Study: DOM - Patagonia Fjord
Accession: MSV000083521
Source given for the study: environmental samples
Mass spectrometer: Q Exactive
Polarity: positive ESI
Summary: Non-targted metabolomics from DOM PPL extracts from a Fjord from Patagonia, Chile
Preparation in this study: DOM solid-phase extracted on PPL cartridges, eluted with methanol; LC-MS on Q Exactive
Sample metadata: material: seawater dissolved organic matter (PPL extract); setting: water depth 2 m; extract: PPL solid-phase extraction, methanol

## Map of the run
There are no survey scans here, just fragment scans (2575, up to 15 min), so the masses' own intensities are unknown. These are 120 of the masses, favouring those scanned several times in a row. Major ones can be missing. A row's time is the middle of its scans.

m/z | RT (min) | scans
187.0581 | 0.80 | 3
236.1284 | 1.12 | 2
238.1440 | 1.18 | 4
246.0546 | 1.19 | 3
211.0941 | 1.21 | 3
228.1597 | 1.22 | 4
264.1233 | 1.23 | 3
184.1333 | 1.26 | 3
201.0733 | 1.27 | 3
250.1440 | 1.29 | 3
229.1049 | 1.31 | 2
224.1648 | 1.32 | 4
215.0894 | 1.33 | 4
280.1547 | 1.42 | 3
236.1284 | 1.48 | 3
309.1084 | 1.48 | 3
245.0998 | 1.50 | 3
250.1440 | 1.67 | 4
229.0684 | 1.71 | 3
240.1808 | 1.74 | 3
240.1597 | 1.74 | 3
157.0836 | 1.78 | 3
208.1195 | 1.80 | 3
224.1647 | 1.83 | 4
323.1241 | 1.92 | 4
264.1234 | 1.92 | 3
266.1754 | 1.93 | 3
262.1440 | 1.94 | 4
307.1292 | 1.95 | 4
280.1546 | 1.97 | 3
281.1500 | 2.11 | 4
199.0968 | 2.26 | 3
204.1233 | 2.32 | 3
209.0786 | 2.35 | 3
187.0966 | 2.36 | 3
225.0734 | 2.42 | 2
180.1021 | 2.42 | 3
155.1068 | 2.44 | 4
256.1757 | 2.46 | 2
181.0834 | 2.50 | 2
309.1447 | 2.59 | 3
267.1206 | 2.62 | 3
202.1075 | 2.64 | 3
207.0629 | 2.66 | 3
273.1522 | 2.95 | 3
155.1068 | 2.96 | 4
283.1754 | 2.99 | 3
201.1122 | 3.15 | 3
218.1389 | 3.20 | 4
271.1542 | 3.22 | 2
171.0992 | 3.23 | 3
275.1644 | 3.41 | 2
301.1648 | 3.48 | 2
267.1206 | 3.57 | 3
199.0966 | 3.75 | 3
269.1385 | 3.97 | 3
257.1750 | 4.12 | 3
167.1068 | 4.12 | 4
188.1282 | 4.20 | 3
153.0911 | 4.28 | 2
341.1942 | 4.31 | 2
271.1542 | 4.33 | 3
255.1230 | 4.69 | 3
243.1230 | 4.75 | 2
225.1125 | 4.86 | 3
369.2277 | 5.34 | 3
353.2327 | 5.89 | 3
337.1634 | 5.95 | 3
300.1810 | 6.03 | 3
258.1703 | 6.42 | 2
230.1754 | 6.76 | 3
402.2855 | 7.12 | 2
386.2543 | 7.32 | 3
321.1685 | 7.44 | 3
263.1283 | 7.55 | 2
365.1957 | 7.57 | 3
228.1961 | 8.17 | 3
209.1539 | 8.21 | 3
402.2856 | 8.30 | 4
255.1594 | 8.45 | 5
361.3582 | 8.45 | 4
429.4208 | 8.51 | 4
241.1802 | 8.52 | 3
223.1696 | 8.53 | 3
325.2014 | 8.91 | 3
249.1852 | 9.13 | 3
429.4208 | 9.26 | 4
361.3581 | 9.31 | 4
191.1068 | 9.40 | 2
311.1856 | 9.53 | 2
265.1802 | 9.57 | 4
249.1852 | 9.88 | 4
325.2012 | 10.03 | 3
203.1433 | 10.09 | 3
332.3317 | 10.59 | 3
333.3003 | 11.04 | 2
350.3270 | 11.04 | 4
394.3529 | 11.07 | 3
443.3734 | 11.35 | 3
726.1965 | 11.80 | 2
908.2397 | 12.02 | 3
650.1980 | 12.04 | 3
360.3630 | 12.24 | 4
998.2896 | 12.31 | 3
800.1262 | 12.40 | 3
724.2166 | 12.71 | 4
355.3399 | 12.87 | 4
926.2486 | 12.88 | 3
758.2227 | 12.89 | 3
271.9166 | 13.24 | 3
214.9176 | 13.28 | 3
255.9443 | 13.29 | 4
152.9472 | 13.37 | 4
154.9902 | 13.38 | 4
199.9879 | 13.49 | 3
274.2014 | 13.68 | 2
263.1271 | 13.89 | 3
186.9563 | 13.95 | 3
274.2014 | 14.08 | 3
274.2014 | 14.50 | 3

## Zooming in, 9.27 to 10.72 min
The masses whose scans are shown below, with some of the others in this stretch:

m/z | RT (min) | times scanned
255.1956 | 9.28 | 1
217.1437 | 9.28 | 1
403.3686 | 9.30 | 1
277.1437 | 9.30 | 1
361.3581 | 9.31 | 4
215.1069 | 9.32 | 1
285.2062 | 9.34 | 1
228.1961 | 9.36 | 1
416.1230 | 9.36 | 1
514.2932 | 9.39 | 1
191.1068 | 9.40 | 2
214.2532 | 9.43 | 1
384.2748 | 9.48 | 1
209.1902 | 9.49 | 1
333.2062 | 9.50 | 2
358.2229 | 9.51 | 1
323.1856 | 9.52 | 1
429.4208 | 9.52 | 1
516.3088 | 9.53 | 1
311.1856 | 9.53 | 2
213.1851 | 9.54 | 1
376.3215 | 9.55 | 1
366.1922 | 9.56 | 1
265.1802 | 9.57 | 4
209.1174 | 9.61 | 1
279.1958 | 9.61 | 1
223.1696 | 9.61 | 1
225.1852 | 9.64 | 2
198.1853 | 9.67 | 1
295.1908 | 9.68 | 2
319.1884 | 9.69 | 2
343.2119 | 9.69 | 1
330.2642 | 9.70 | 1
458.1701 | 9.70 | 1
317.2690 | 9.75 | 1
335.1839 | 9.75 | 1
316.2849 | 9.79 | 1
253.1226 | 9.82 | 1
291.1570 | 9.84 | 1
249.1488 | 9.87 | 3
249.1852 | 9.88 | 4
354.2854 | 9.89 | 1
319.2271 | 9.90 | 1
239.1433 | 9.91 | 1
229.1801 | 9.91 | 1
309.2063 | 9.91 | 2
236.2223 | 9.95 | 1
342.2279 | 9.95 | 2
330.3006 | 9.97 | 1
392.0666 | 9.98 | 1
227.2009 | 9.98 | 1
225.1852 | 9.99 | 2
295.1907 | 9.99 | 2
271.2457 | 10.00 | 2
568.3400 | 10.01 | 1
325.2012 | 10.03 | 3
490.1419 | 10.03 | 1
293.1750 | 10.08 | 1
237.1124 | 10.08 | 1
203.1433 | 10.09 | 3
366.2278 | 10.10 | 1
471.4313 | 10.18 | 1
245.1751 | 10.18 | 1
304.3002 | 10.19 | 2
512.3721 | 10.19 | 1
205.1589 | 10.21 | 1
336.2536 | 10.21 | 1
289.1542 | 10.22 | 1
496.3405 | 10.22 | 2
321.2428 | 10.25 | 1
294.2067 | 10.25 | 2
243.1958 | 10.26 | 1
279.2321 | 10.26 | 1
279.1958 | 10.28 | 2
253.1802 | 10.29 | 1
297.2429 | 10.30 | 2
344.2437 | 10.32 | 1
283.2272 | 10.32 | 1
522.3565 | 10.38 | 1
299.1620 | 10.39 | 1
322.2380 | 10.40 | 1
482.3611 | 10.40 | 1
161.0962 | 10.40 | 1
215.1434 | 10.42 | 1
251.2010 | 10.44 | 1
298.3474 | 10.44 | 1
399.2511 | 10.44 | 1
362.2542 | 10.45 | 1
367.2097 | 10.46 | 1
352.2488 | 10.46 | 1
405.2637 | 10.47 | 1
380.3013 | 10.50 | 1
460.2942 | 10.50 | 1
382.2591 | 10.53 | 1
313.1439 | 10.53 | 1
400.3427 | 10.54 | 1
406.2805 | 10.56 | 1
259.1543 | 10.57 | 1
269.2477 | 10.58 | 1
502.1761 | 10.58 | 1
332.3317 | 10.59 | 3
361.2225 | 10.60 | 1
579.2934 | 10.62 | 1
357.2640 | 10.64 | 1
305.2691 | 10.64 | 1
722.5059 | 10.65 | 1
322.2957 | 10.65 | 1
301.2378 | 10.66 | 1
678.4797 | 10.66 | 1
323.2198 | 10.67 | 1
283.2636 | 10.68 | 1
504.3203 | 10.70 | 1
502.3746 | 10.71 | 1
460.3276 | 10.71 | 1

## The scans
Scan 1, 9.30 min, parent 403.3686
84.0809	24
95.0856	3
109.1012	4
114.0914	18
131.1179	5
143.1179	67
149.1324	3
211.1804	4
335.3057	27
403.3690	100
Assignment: C26H47N2O+; most likely C26H46N2O as [M+H]+. No structure assigned. (p = 0.84).
Peaks:
84.0809 C5H10N+
95.0856 C7H11+
109.1012 C8H13+
114.0914 C6H12NO+
131.1179 C6H15N2O+
143.1179 C7H15N2O+
149.1324 C11H17+
211.1804 C12H23N2O+
335.3057 C21H39N2O+ loss of C5H8
403.3690 C26H47N2O+ precursor

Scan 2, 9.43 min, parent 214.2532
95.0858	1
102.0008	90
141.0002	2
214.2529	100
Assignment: Ion formula probably C14H32N+.

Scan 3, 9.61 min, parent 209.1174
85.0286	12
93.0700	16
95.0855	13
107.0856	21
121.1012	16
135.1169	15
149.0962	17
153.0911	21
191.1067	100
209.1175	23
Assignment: Composition C12H17O3+; not identified further. This scan alone may not settle the call. (p = 0.97).
Peaks:
85.0286 C4H5O2+
93.0700 C7H9+
95.0855 C7H11+
107.0856 C8H11+
135.1169 C10H15+ loss of C2H2O3
153.0911 C9H13O2+ loss of C3H4O
191.1067 C12H15O2+ loss of H2O
209.1175 C12H17O3+ precursor

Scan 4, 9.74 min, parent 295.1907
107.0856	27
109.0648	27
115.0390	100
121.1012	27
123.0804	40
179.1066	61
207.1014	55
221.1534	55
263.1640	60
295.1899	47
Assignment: Composition C17H27O4+; not identified further. (p = 1.00).
Peaks:
107.0856 C8H11+
109.0648 C7H9O+
115.0390 C5H7O3+
179.1066 C11H15O2+
207.1014 C12H15O3+ loss of C5H12O
221.1534 C14H21O2+ loss of C3H6O2
263.1640 C16H23O3+ loss of CH4O
295.1899 C17H27O4+ precursor

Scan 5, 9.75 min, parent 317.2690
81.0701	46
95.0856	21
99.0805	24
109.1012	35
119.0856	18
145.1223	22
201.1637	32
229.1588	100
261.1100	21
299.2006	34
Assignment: Ion formula probably C18H37O4+. The call may need more than this one scan. (p = 0.72).
Peaks:
81.0701 C6H9+
95.0856 C7H11+
99.0805 C6H11O+
109.1012 C8H13+
119.0856 C9H11+
145.1223 C8H17O2+
201.1637 C15H21+

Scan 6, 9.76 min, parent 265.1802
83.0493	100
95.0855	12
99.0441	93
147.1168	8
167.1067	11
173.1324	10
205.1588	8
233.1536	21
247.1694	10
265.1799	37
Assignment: Composition C16H25O3+; not identified further. (p = 0.99).
Peaks:
83.0493 C5H7O+
95.0855 C7H11+
99.0441 C5H7O2+
147.1168 C11H15+
167.1067 C10H15O2+ loss of C6H10O
173.1324 C13H17+ loss of C3H8O3
205.1588 C14H21O+ loss of C2H4O2
233.1536 C15H21O2+ loss of CH4O
247.1694 C16H23O2+ loss of H2O
265.1799 C16H25O3+ precursor

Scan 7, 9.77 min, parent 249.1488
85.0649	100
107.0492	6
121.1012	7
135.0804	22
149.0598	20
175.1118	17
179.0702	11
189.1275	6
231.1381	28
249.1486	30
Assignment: Composition C15H21O3+; not identified further. (p = 1.00).
Peaks:
85.0649 C5H9O+
107.0492 C7H7O+
149.0598 C9H9O2+
175.1118 C12H15O+ loss of C3H6O2
179.0702 C10H11O3+ loss of C5H10
189.1275 C13H17O+ loss of C2H4O2
231.1381 C15H19O2+ loss of H2O
249.1486 C15H21O3+ precursor

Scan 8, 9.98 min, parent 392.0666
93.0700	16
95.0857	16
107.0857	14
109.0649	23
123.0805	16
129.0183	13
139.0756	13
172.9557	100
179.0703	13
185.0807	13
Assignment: Tentative formulas, best first: C14H20NO8P2+, score 0.83; C15H20ClNO7P+, score 0.11. Assuming C14H20NO8P2+: peaks explained: 185.0807 C9H13O4+, 179.0703 C10H11O3+, 172.9557 C5H3O3P2+, 139.0756 C8H11O2+, 129.0183 C5H5O4+, 109.0649 C7H9O+, 107.0857 C8H11+, 95.0857 C7H11+, 93.0700 C7H9+. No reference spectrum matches.

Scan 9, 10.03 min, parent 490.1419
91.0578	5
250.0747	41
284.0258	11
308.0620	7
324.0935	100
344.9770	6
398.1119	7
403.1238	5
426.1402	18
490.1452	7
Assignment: Tentative formulas, best first: C24H23F3N3O3S+, score 0.56. If right, neutral C24H22F3N3O3S, [M+H]+. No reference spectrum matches.

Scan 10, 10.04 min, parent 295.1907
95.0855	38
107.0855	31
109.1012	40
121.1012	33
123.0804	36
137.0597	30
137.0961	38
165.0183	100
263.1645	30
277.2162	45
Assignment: C17H27O4+; most likely C17H26O4 as [M+H]+. No structure assigned. (p = 0.85).
Peaks:
95.0855 C7H11+
107.0855 C8H11+
109.1012 C8H13+
137.0597 C8H9O2+
137.0961 C9H13O+
263.1645 C16H23O3+ loss of CH4O

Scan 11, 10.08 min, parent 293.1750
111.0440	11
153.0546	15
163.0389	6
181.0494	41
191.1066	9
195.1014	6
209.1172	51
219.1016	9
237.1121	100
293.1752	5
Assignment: C17H25O4+; most likely C17H24O4 as [M+H]+. No structure assigned. (p = 0.84).
Peaks:
111.0440 C6H7O2+
153.0546 C8H9O3+
163.0389 C9H7O3+
181.0494 C9H9O4+
191.1066 C12H15O2+
195.1014 C11H15O3+ loss of C6H10O
209.1172 C12H17O3+ loss of C5H8O
219.1016 C13H15O3+ loss of C4H10O
237.1121 C13H17O4+ loss of C4H8
293.1752 C17H25O4+ precursor

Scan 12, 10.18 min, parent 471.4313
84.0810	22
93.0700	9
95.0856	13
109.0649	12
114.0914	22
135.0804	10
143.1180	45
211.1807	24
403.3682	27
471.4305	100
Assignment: C31H55N2O+; most likely C31H54N2O as [M+H]+. No structure assigned. This scan alone may not settle the call. (p = 0.88).
Peaks:
84.0810 C5H10N+
93.0700 C7H9+
95.0856 C7H11+
109.0649 C7H9O+
114.0914 C6H12NO+
143.1180 C7H15N2O+
211.1807 C12H23N2O+
403.3682 C26H47N2O+ loss of C5H8
471.4305 C31H55N2O+ precursor

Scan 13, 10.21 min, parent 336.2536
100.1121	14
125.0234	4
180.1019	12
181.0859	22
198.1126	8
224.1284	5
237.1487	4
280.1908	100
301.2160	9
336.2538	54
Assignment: Composition C20H34NO3+; not identified further. (p = 1.00).
Peaks:
100.1121 C6H14N+
180.1019 C10H14NO2+
181.0859 C10H13O3+
198.1126 C10H16NO3+
224.1284 C12H18NO3+
280.1908 C16H26NO3+ loss of C4H8
301.2160 C20H29O2+ loss of H2O + NH3
336.2538 C20H34NO3+ precursor

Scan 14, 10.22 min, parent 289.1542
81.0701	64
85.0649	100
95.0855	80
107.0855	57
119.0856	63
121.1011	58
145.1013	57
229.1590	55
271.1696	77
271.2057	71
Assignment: C12H27NaO4P+; most likely C12H27O4P as [M+Na]+. No structure assigned. This ion alone may not settle the call. (p = 0.92).
Peaks:
81.0701 C6H9+
85.0649 C5H9O+
95.0855 C7H11+
107.0855 C8H11+
119.0856 C9H11+
145.1013 C11H13+

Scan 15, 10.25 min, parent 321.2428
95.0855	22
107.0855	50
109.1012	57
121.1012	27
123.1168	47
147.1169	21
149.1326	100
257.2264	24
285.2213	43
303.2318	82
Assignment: C20H33O3+; most likely C20H32O3 as [M+H]+. No structure assigned. (p = 0.84).
Peaks:
95.0855 C7H11+
107.0855 C8H11+
109.1012 C8H13+
123.1168 C9H15+
147.1169 C11H15+
149.1326 C11H17+
257.2264 C19H29+ loss of CH2O2 + H2O
285.2213 C20H29O+ loss of 2 H2O
303.2318 C20H31O2+ loss of H2O

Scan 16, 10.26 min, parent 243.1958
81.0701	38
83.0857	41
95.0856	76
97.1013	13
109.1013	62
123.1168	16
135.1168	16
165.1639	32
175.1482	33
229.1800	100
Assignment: C14H27O3+; most likely C14H26O3 as [M+H]+. No structure assigned. (p = 0.98).
Structure candidates for C14H26O3 [M+H]+, most likely first:
methyl 11-oxotridecanoate, CCC(=O)CCCCCCCCCC(=O)OC 0.14
something else 0.86
Peaks:
81.0701 C6H9+
83.0857 C6H11+
95.0856 C7H11+
97.1013 C7H13+
109.1013 C8H13+
123.1168 C9H15+
165.1639 C12H21+ loss of C2H6O3
175.1482 C13H19+
229.1800 C13H25O3+ loss of CH2

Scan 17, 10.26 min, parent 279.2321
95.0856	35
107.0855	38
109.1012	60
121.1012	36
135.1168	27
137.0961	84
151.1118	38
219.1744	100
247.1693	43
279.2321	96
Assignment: Composition C18H31O2+; not identified further. (p = 1.00).
Peaks:
95.0856 C7H11+
107.0855 C8H11+
109.1012 C8H13+
135.1168 C10H15+
137.0961 C9H13O+
151.1118 C10H15O+
219.1744 C15H23O+ loss of C3H8O
279.2321 C18H31O2+ precursor

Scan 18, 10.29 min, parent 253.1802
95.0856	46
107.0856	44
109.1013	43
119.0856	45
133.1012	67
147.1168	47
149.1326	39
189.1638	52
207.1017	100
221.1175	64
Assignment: C15H25O3+; most likely C15H24O3 as [M+H]+. No structure assigned. (p = 0.83).
Peaks:
95.0856 C7H11+
107.0856 C8H11+
109.1013 C8H13+
119.0856 C9H11+
147.1168 C11H15+
149.1326 C11H17+
189.1638 C14H21+ loss of CH2O2 + H2O

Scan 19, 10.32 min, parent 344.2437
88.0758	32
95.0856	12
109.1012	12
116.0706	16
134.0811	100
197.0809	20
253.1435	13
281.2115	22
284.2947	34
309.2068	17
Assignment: Ion formula probably C18H34NO5+. (p = 0.84).
Peaks:
88.0758 C4H10NO+
95.0856 C7H11+
109.1012 C8H13+
116.0706 C5H10NO2+
134.0811 C5H12NO3+
281.2115 C17H29O3+ loss of CH5NO2
309.2068 C18H29O4+ loss of H2O + NH3

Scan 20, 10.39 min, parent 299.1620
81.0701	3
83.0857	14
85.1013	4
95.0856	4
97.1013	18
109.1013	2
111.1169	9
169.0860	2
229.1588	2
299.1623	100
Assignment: C17H24NaO3+; most likely C17H24O3 as [M+Na]+. No structure assigned. (p = 0.96).
Peaks:
81.0701 C6H9+
83.0857 C6H11+
85.1013 C6H13+
95.0856 C7H11+
97.1013 C7H13+
109.1013 C8H13+
111.1169 C8H15+
169.0860 C9H13O3+
229.1588 C16H21O+ loss of CH3NaO2
299.1623 C17H24NaO3+ precursor

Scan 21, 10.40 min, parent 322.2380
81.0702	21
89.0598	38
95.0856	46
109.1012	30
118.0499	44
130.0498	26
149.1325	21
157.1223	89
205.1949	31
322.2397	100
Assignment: Composition C19H32NO3+; not identified further. (p = 0.99).
Peaks:
81.0702 C6H9+
95.0856 C7H11+
109.1012 C8H13+
149.1325 C11H17+
157.1223 C9H17O2+
205.1949 C15H25+
322.2397 C19H32NO3+ precursor

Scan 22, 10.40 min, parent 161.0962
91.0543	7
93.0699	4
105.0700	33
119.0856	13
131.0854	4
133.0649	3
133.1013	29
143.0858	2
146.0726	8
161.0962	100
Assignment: Composition C11H13O+; not identified further. (p = 1.00).
Peaks:
91.0543 C7H7+ loss of C4H6O
93.0699 C7H9+ loss of C4H4O
105.0700 C8H9+ loss of C3H4O
119.0856 C9H11+ loss of C2H2O
131.0854 C10H11+ loss of CH2O
133.0649 C9H9O+ loss of C2H4
143.0858 C11H11+ loss of H2O
146.0726 C10H10O+•
161.0962 C11H13O+ precursor

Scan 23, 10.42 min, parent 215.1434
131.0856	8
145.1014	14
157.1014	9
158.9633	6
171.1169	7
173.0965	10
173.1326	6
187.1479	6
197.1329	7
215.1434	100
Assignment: Composition C15H19O+; not identified further. (p = 1.00).
Peaks:
131.0856 C10H11+ loss of C5H8O
145.1014 C11H13+ loss of C4H6O
157.1014 C12H13+ loss of C3H6O
171.1169 C13H15+ loss of C2H4O
173.0965 C12H13O+ loss of C3H6
173.1326 C13H17+ loss of C2H2O
187.1479 C14H19+ loss of CO
197.1329 C15H17+ loss of H2O
215.1434 C15H19O+ precursor

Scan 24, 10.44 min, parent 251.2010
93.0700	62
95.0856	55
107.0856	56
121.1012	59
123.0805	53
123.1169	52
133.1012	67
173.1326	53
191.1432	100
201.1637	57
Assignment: Composition C16H27O2+; not identified further. (p = 1.00).
Peaks:
93.0700 C7H9+
95.0856 C7H11+
107.0856 C8H11+
123.1169 C9H15+
173.1326 C13H17+
191.1432 C13H19O+ loss of C3H8O
201.1637 C15H21+

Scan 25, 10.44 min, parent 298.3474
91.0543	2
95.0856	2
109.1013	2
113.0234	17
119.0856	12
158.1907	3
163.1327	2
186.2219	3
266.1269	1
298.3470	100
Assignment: Ion formula probably C20H44N+.

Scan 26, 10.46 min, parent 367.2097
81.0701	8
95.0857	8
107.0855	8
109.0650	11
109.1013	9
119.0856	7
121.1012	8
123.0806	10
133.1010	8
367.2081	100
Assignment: C18H32NaO6+; most likely C18H32O6 as [M+Na]+. No structure assigned. (p = 0.91). Likely class: Fatty Acyls. This ion alone may not settle the call.
Peaks:
81.0701 C6H9+
95.0857 C7H11+
107.0855 C8H11+
109.0650 C7H9O+
109.1013 C8H13+
119.0856 C9H11+
367.2081 C18H32NaO6+ precursor

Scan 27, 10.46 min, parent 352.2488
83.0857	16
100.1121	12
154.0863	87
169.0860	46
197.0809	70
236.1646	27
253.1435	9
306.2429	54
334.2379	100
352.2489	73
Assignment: Composition C20H34NO4+; not identified further. (p = 1.00).
Peaks:
83.0857 C6H11+
100.1121 C6H14N+
154.0863 C8H12NO2+
169.0860 C9H13O3+
197.0809 C10H13O4+
236.1646 C14H22NO2+
253.1435 C14H21O4+ loss of C6H13N
306.2429 C19H32NO2+ loss of CH2O2
334.2379 C20H32NO3+ loss of H2O
352.2489 C20H34NO4+ precursor

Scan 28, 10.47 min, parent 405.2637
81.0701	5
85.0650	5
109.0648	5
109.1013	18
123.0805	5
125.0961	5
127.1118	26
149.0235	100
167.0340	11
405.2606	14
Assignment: C24H37O5+; most likely C24H36O5 as [M+H]+. No structure assigned. (p = 0.94). Likely class: Benzene and substituted derivatives.
Structure candidates for C24H36O5 [M+H]+, most likely first:
2-O-octanoyl 1-O-octyl benzene-1,2-dicarboxylate, CCCCCCCCOC(=O)c1ccccc1C(=O)OC(=O)CCCCCCC 0.07
CCCCC(CC)COC(=O)c1ccccc1C(=O)OCC(CC)CCC(C)=O (in silico) 0.05
CCCCCCCCOC(=O)c1ccccc1C(=O)OCCCCCCCC=O (in silico) 0.03
something else 0.85
Peaks:
81.0701 C6H9+
85.0650 C5H9O+
109.0648 C7H9O+
109.1013 C8H13+
125.0961 C8H13O+
127.1118 C8H15O+
149.0235 C8H5O3+
167.0340 C8H7O4+
405.2606 C24H37O5+ precursor

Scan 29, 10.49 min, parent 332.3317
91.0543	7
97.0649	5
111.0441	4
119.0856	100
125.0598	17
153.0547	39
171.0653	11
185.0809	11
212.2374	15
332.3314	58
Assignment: Composition C23H42N+; not identified further. (p = 0.98).
Peaks:
91.0543 C7H7+
119.0856 C9H11+
212.2374 C14H30N+
332.3314 C23H42N+ precursor

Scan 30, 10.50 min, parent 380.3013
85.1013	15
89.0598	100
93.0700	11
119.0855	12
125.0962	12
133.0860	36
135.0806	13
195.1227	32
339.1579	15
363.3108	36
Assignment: C19H42NO6+; most likely C19H38O6 as [M+NH4]+. No structure assigned. This scan alone may not settle the call. (p = 0.73).
Peaks:
85.1013 C6H13+
89.0598 C4H9O2+
93.0700 C7H9+
119.0855 C9H11+
125.0962 C8H13O+
195.1227 C8H19O5+

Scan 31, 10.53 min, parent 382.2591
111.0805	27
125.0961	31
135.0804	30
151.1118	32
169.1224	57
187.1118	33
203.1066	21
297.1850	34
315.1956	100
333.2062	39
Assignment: C21H36NO5+; most likely C21H32O5 as [M+NH4]+. No structure assigned. (p = 0.97).
Peaks:
111.0805 C7H11O+
125.0961 C8H13O+
151.1118 C10H15O+
169.1224 C10H17O2+
187.1118 C13H15O+
203.1066 C13H15O2+
297.1850 C20H25O2+
315.1956 C20H27O3+
333.2062 C20H29O4+

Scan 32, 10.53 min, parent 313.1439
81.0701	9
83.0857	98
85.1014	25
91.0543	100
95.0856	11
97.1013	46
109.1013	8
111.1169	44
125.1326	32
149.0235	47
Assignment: Composition C19H21O4+; not identified further. (p = 0.99).
Peaks:
81.0701 C6H9+
83.0857 C6H11+
85.1014 C6H13+
91.0543 C7H7+
95.0856 C7H11+
97.1013 C7H13+
109.1013 C8H13+
111.1169 C8H15+
149.0235 C8H5O3+

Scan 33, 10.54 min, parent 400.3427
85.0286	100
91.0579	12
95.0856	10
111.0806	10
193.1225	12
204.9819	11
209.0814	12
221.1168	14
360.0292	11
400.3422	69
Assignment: Composition C23H46NO4+; not identified further. (p = 1.00). Likely class: Fatty Acyls.
Peaks:
85.0286 C4H5O2+
95.0856 C7H11+
111.0806 C7H11O+
193.1225 C12H17O2+
400.3422 C23H46NO4+ precursor

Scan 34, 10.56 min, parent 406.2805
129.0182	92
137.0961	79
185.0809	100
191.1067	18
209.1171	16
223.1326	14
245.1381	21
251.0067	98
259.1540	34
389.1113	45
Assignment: C20H40NO7+; most likely C20H36O7 as [M+NH4]+. No structure assigned. (p = 0.96).
Peaks:
129.0182 C5H5O4+
137.0961 C9H13O+
185.0809 C9H13O4+
191.1067 C12H15O2+
209.1171 C12H17O3+
223.1326 C13H19O3+
245.1381 C12H21O5+
259.1540 C13H23O5+

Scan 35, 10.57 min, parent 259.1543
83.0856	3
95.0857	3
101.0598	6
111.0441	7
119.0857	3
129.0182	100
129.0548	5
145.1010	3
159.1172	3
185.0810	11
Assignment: C13H23O5+; most likely C13H22O5 as [M+H]+. No structure assigned. (p = 0.92).
Structure candidates for C13H22O5 [M+H]+, most likely first:
dibutyl 2-acetylpropanedioate, CCCCOC(=O)C(C(C)=O)C(=O)OCCCC 0.13
dibutyl 3-oxopentanedioate, CCCCOC(=O)CC(=O)CC(=O)OCCCC 0.04
something else 0.83
Peaks:
101.0598 C5H9O2+
111.0441 C6H7O2+
129.0182 C5H5O4+
129.0548 C6H9O3+
185.0810 C9H13O4+ loss of C4H10O

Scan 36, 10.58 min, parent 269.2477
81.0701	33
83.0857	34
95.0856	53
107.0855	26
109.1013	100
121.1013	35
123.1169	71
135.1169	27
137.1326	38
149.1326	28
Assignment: C17H33O2+; most likely C17H32O2 as [M+H]+. No structure assigned. (p = 0.82).
Peaks:
81.0701 C6H9+
83.0857 C6H11+
95.0856 C7H11+
107.0855 C8H11+
109.1013 C8H13+
123.1169 C9H15+
135.1169 C10H15+
137.1326 C10H17+

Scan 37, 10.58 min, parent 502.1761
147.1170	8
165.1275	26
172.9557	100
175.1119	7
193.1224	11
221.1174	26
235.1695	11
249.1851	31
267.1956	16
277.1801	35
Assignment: C24H34Cl2NO6+; most likely C24H30Cl2O6 as [M+NH4]+. No structure assigned. (p = 0.94).
Peaks:
147.1170 C11H15+
165.1275 C11H17O+
172.9557 C7H3Cl2O+
175.1119 C12H15O+
193.1224 C12H17O2+
221.1174 C13H17O3+
235.1695 C15H23O2+
249.1851 C16H25O2+
267.1956 C16H27O3+
277.1801 C17H25O3+

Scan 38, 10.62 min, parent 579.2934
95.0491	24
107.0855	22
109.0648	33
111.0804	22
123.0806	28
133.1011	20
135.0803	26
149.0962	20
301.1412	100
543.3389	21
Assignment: Ion formula probably C32H44NaO8+. (p = 0.60).
Peaks:
95.0491 C6H7O+
107.0855 C8H11+
109.0648 C7H9O+
111.0804 C7H11O+
301.1412 C16H22NaO4+

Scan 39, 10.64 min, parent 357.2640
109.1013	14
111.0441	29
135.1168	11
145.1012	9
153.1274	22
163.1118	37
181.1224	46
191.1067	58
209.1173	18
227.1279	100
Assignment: C20H37O5+; most likely C20H36O5 as [M+H]+. No structure assigned. (p = 0.99).
Peaks:
109.1013 C8H13+
111.0441 C6H7O2+
135.1168 C10H15+
145.1012 C11H13+
153.1274 C10H17O+
163.1118 C11H15O+
181.1224 C11H17O2+
191.1067 C12H15O2+
227.1279 C12H19O4+

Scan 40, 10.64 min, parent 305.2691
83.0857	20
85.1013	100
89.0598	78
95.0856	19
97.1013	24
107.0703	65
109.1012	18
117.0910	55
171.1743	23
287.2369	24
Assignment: C17H37O4+; most likely C17H36O4 as [M+H]+. No structure assigned. (p = 0.96). Likely class: Organooxygen compounds.
Peaks:
83.0857 C6H11+
85.1013 C6H13+
95.0856 C7H11+
97.1013 C7H13+
107.0703 C4H11O3+
109.1012 C8H13+
117.0910 C6H13O2+
171.1743 C11H23O+

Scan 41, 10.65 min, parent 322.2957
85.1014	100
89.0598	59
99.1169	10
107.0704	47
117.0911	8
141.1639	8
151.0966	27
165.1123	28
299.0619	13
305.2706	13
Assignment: Comes out with scan 40, and together they fit one molecule, C17H36O4, as [M+H]+ there and [M+NH4]+ here. [M+NH4]+ of C17H36O4; a weak lead is 2-[2-(2-undecoxyethoxy)ethoxy]ethanol, CCCCCCCCCCCOCCOCCOCCO or something close to it. (p = 0.61).
Peaks:
85.1014 C6H13+
99.1169 C7H15+
107.0704 C4H11O3+
117.0911 C6H13O2+
141.1639 C10H21+
151.0966 C6H15O4+
165.1123 C7H17O4+

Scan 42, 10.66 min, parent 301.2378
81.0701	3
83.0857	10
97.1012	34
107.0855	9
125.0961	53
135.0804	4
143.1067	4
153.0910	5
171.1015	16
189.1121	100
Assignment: C17H33O4+; most likely C17H32O4 as [M+H]+. No structure assigned. (p = 0.99). Likely class: Fatty Acyls.
Structure candidates for C17H32O4 [M+H]+, most likely first:
Dibutyl nonanedioate, CCCCOC(=O)CCCCCCCC(=O)OCCCC 0.09
bis(2-methylpropyl) nonanedioate, CC(C)COC(=O)CCCCCCCC(=O)OCC(C)C 0.04
something else 0.87
Peaks:
83.0857 C6H11+
97.1012 C7H13+
107.0855 C8H11+
125.0961 C8H13O+
143.1067 C8H15O2+
153.0910 C9H13O2+
171.1015 C9H15O3+
189.1121 C9H17O4+

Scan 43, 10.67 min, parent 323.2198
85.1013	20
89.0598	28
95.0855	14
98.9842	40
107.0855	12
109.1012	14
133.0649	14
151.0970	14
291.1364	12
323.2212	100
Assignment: Comes out with scan 42, and the two masses fit one molecule, C17H32O4, as [M+H]+ there and [M+Na]+ here. That would make the ion C17H32NaO4+.
Peaks:
85.1013 C6H13+
95.0855 C7H11+
107.0855 C8H11+
109.1012 C8H13+
133.0649 C9H9O+
151.0970 C6H15O4+
323.2212 C17H32NaO4+ precursor

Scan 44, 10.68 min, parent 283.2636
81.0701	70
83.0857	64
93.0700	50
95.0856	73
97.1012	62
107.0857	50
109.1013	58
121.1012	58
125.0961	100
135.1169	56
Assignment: Composition C18H35O2+; not identified further. (p = 1.00).
Peaks:
81.0701 C6H9+
83.0857 C6H11+
93.0700 C7H9+
95.0856 C7H11+
97.1012 C7H13+
107.0857 C8H11+
109.1013 C8H13+
125.0961 C8H13O+
135.1169 C10H15+

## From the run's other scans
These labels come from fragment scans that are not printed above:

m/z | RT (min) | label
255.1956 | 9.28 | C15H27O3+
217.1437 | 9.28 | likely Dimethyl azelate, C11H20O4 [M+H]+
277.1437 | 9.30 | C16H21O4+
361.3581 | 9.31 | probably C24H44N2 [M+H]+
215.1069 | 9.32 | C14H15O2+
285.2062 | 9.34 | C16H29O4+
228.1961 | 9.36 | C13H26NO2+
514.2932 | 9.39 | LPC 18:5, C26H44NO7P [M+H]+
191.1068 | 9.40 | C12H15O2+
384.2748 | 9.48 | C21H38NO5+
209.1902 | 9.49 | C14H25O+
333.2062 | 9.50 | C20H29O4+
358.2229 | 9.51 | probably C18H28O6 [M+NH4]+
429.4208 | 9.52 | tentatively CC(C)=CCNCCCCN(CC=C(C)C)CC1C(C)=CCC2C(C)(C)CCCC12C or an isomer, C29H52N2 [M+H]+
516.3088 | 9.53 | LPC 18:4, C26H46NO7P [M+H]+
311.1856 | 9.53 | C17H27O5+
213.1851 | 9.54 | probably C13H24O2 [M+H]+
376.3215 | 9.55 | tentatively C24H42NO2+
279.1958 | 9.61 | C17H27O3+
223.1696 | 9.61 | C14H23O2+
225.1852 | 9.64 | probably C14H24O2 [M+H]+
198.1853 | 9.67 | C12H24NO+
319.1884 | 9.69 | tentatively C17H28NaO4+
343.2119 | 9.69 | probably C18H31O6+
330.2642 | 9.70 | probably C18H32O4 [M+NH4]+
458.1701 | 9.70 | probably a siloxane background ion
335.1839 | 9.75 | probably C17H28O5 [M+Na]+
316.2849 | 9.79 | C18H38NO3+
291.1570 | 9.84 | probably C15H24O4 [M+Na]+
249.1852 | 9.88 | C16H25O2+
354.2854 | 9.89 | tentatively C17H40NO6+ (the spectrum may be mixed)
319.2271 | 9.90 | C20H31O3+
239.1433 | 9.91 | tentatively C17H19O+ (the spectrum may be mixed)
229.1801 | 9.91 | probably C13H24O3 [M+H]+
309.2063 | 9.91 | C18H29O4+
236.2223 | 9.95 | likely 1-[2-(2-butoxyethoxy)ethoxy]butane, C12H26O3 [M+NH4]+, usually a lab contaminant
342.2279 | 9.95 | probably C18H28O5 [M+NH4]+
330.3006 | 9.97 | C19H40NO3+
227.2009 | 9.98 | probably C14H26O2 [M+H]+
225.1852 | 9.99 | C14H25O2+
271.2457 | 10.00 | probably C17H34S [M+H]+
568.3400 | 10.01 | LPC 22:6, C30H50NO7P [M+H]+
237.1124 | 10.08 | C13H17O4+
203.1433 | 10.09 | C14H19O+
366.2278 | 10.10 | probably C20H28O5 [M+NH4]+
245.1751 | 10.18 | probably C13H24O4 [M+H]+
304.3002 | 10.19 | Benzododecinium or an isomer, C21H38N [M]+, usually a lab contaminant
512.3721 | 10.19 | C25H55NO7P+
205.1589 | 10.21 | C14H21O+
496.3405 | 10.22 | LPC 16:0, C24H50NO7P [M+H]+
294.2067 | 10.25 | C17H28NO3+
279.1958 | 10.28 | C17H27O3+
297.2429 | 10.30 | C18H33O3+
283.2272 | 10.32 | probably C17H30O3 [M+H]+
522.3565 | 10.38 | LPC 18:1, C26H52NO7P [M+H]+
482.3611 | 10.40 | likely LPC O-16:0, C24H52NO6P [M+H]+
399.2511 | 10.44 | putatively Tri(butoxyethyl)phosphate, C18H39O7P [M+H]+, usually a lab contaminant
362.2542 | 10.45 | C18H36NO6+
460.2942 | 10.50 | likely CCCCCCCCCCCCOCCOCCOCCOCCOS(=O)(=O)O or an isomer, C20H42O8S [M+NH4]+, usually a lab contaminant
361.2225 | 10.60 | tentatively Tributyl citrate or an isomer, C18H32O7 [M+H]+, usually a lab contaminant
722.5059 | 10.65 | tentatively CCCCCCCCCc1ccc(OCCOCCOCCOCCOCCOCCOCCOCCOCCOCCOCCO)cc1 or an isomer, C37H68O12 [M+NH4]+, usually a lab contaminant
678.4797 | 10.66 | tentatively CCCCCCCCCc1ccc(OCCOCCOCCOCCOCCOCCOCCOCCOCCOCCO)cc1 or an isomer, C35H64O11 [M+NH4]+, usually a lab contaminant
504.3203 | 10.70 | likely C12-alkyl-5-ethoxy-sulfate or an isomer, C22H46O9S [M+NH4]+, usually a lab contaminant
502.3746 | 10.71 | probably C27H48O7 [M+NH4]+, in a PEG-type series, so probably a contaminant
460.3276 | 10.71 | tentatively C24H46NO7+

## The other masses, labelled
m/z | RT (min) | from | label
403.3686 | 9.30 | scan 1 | probably C26H46N2O [M+H]+
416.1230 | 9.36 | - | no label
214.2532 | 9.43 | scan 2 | tentatively C14H32N+
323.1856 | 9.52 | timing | probably [M+H-H2O]+ of the molecule that gives 358.2229 (C18H28O6)
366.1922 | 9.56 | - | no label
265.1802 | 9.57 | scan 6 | C16H25O3+
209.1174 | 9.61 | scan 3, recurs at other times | probably C12H17O3+ (perhaps background, or a peak's tail)
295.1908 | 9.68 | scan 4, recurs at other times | C17H27O4+ (perhaps background, or a peak's tail)
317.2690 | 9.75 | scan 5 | tentatively C18H37O4+
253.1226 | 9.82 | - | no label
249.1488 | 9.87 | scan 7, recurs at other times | C15H21O3+ (perhaps background, or a peak's tail)
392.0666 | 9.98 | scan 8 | no label
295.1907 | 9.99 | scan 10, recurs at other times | probably C17H26O4 [M+H]+ (perhaps background, or a peak's tail)
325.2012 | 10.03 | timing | probably [M+H]+ of the molecule that gives 342.2279 (C18H28O5)
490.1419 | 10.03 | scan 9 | no label
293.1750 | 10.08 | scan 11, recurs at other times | probably C17H24O4 [M+H]+ (perhaps background, or a peak's tail)
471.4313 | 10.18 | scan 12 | probably C31H54N2O [M+H]+
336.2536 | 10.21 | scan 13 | C20H34NO3+
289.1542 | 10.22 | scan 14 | probably C12H27O4P [M+Na]+
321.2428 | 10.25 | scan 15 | probably C20H32O3 [M+H]+
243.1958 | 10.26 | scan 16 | probably C14H26O3 [M+H]+
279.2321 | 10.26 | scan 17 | C18H31O2+
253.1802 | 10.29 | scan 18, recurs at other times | probably C15H24O3 [M+H]+ (perhaps background, or a peak's tail)
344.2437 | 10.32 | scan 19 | tentatively C18H34NO5+
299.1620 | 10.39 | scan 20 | probably C17H24O3 [M+Na]+
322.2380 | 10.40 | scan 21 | C19H32NO3+
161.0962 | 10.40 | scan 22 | C11H13O+
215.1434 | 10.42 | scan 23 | C15H19O+
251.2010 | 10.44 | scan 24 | C16H27O2+
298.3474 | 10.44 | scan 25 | tentatively C20H44N+
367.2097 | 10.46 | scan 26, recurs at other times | probably C18H32O6 [M+Na]+ (perhaps background, or a peak's tail)
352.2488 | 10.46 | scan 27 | C20H34NO4+
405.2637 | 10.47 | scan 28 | probably C24H36O5 [M+H]+
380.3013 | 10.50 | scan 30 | probably C19H38O6 [M+NH4]+
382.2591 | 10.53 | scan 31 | probably C21H32O5 [M+NH4]+
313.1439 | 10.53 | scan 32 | C19H21O4+
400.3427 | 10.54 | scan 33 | C23H46NO4+
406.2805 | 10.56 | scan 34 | probably C20H36O7 [M+NH4]+
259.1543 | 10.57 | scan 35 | probably C13H22O5 [M+H]+
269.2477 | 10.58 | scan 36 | probably C17H32O2 [M+H]+
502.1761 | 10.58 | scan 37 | probably C24H30Cl2O6 [M+NH4]+
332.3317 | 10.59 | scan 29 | C23H42N+
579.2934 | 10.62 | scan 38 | tentatively C32H44NaO8+
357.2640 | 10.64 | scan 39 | probably C20H36O5 [M+H]+
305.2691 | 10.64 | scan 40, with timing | probably [M+H]+ of the molecule that gives 322.2957 (tentatively 2-[2-(2-undecoxyethoxy)ethoxy]ethanol or an isomer), usually a lab contaminant
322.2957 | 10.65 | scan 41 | tentatively 2-[2-(2-undecoxyethoxy)ethoxy]ethanol or an isomer, C17H36O4 [M+NH4]+, usually a lab contaminant
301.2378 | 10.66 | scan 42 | probably C17H32O4 [M+H]+
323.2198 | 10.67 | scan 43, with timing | probably [M+Na]+ of the molecule that gives 301.2378 (C17H32O4)
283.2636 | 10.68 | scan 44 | C18H35O2+

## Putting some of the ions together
- At 9.51 min, 2 masses probably come from one molecule, C18H28O6: 358.2229 [M+NH4]+ and 323.1856 [M+H-H2O]+.
- At 9.95 min, 2 masses probably come from one molecule, C18H28O5: 342.2279 [M+NH4]+ and 325.2012 [M+H]+.
- At 10.65 min, 2 masses probably come from one molecule, tentatively 2-[2-(2-undecoxyethoxy)ethoxy]ethanol or an isomer (C17H36O4), usually a lab contaminant: 322.2957 [M+NH4]+ and 305.2691 [M+H]+.
- At 10.66 min, 2 masses probably come from one molecule, C17H32O4: 301.2378 [M+H]+ and 323.2198 [M+Na]+.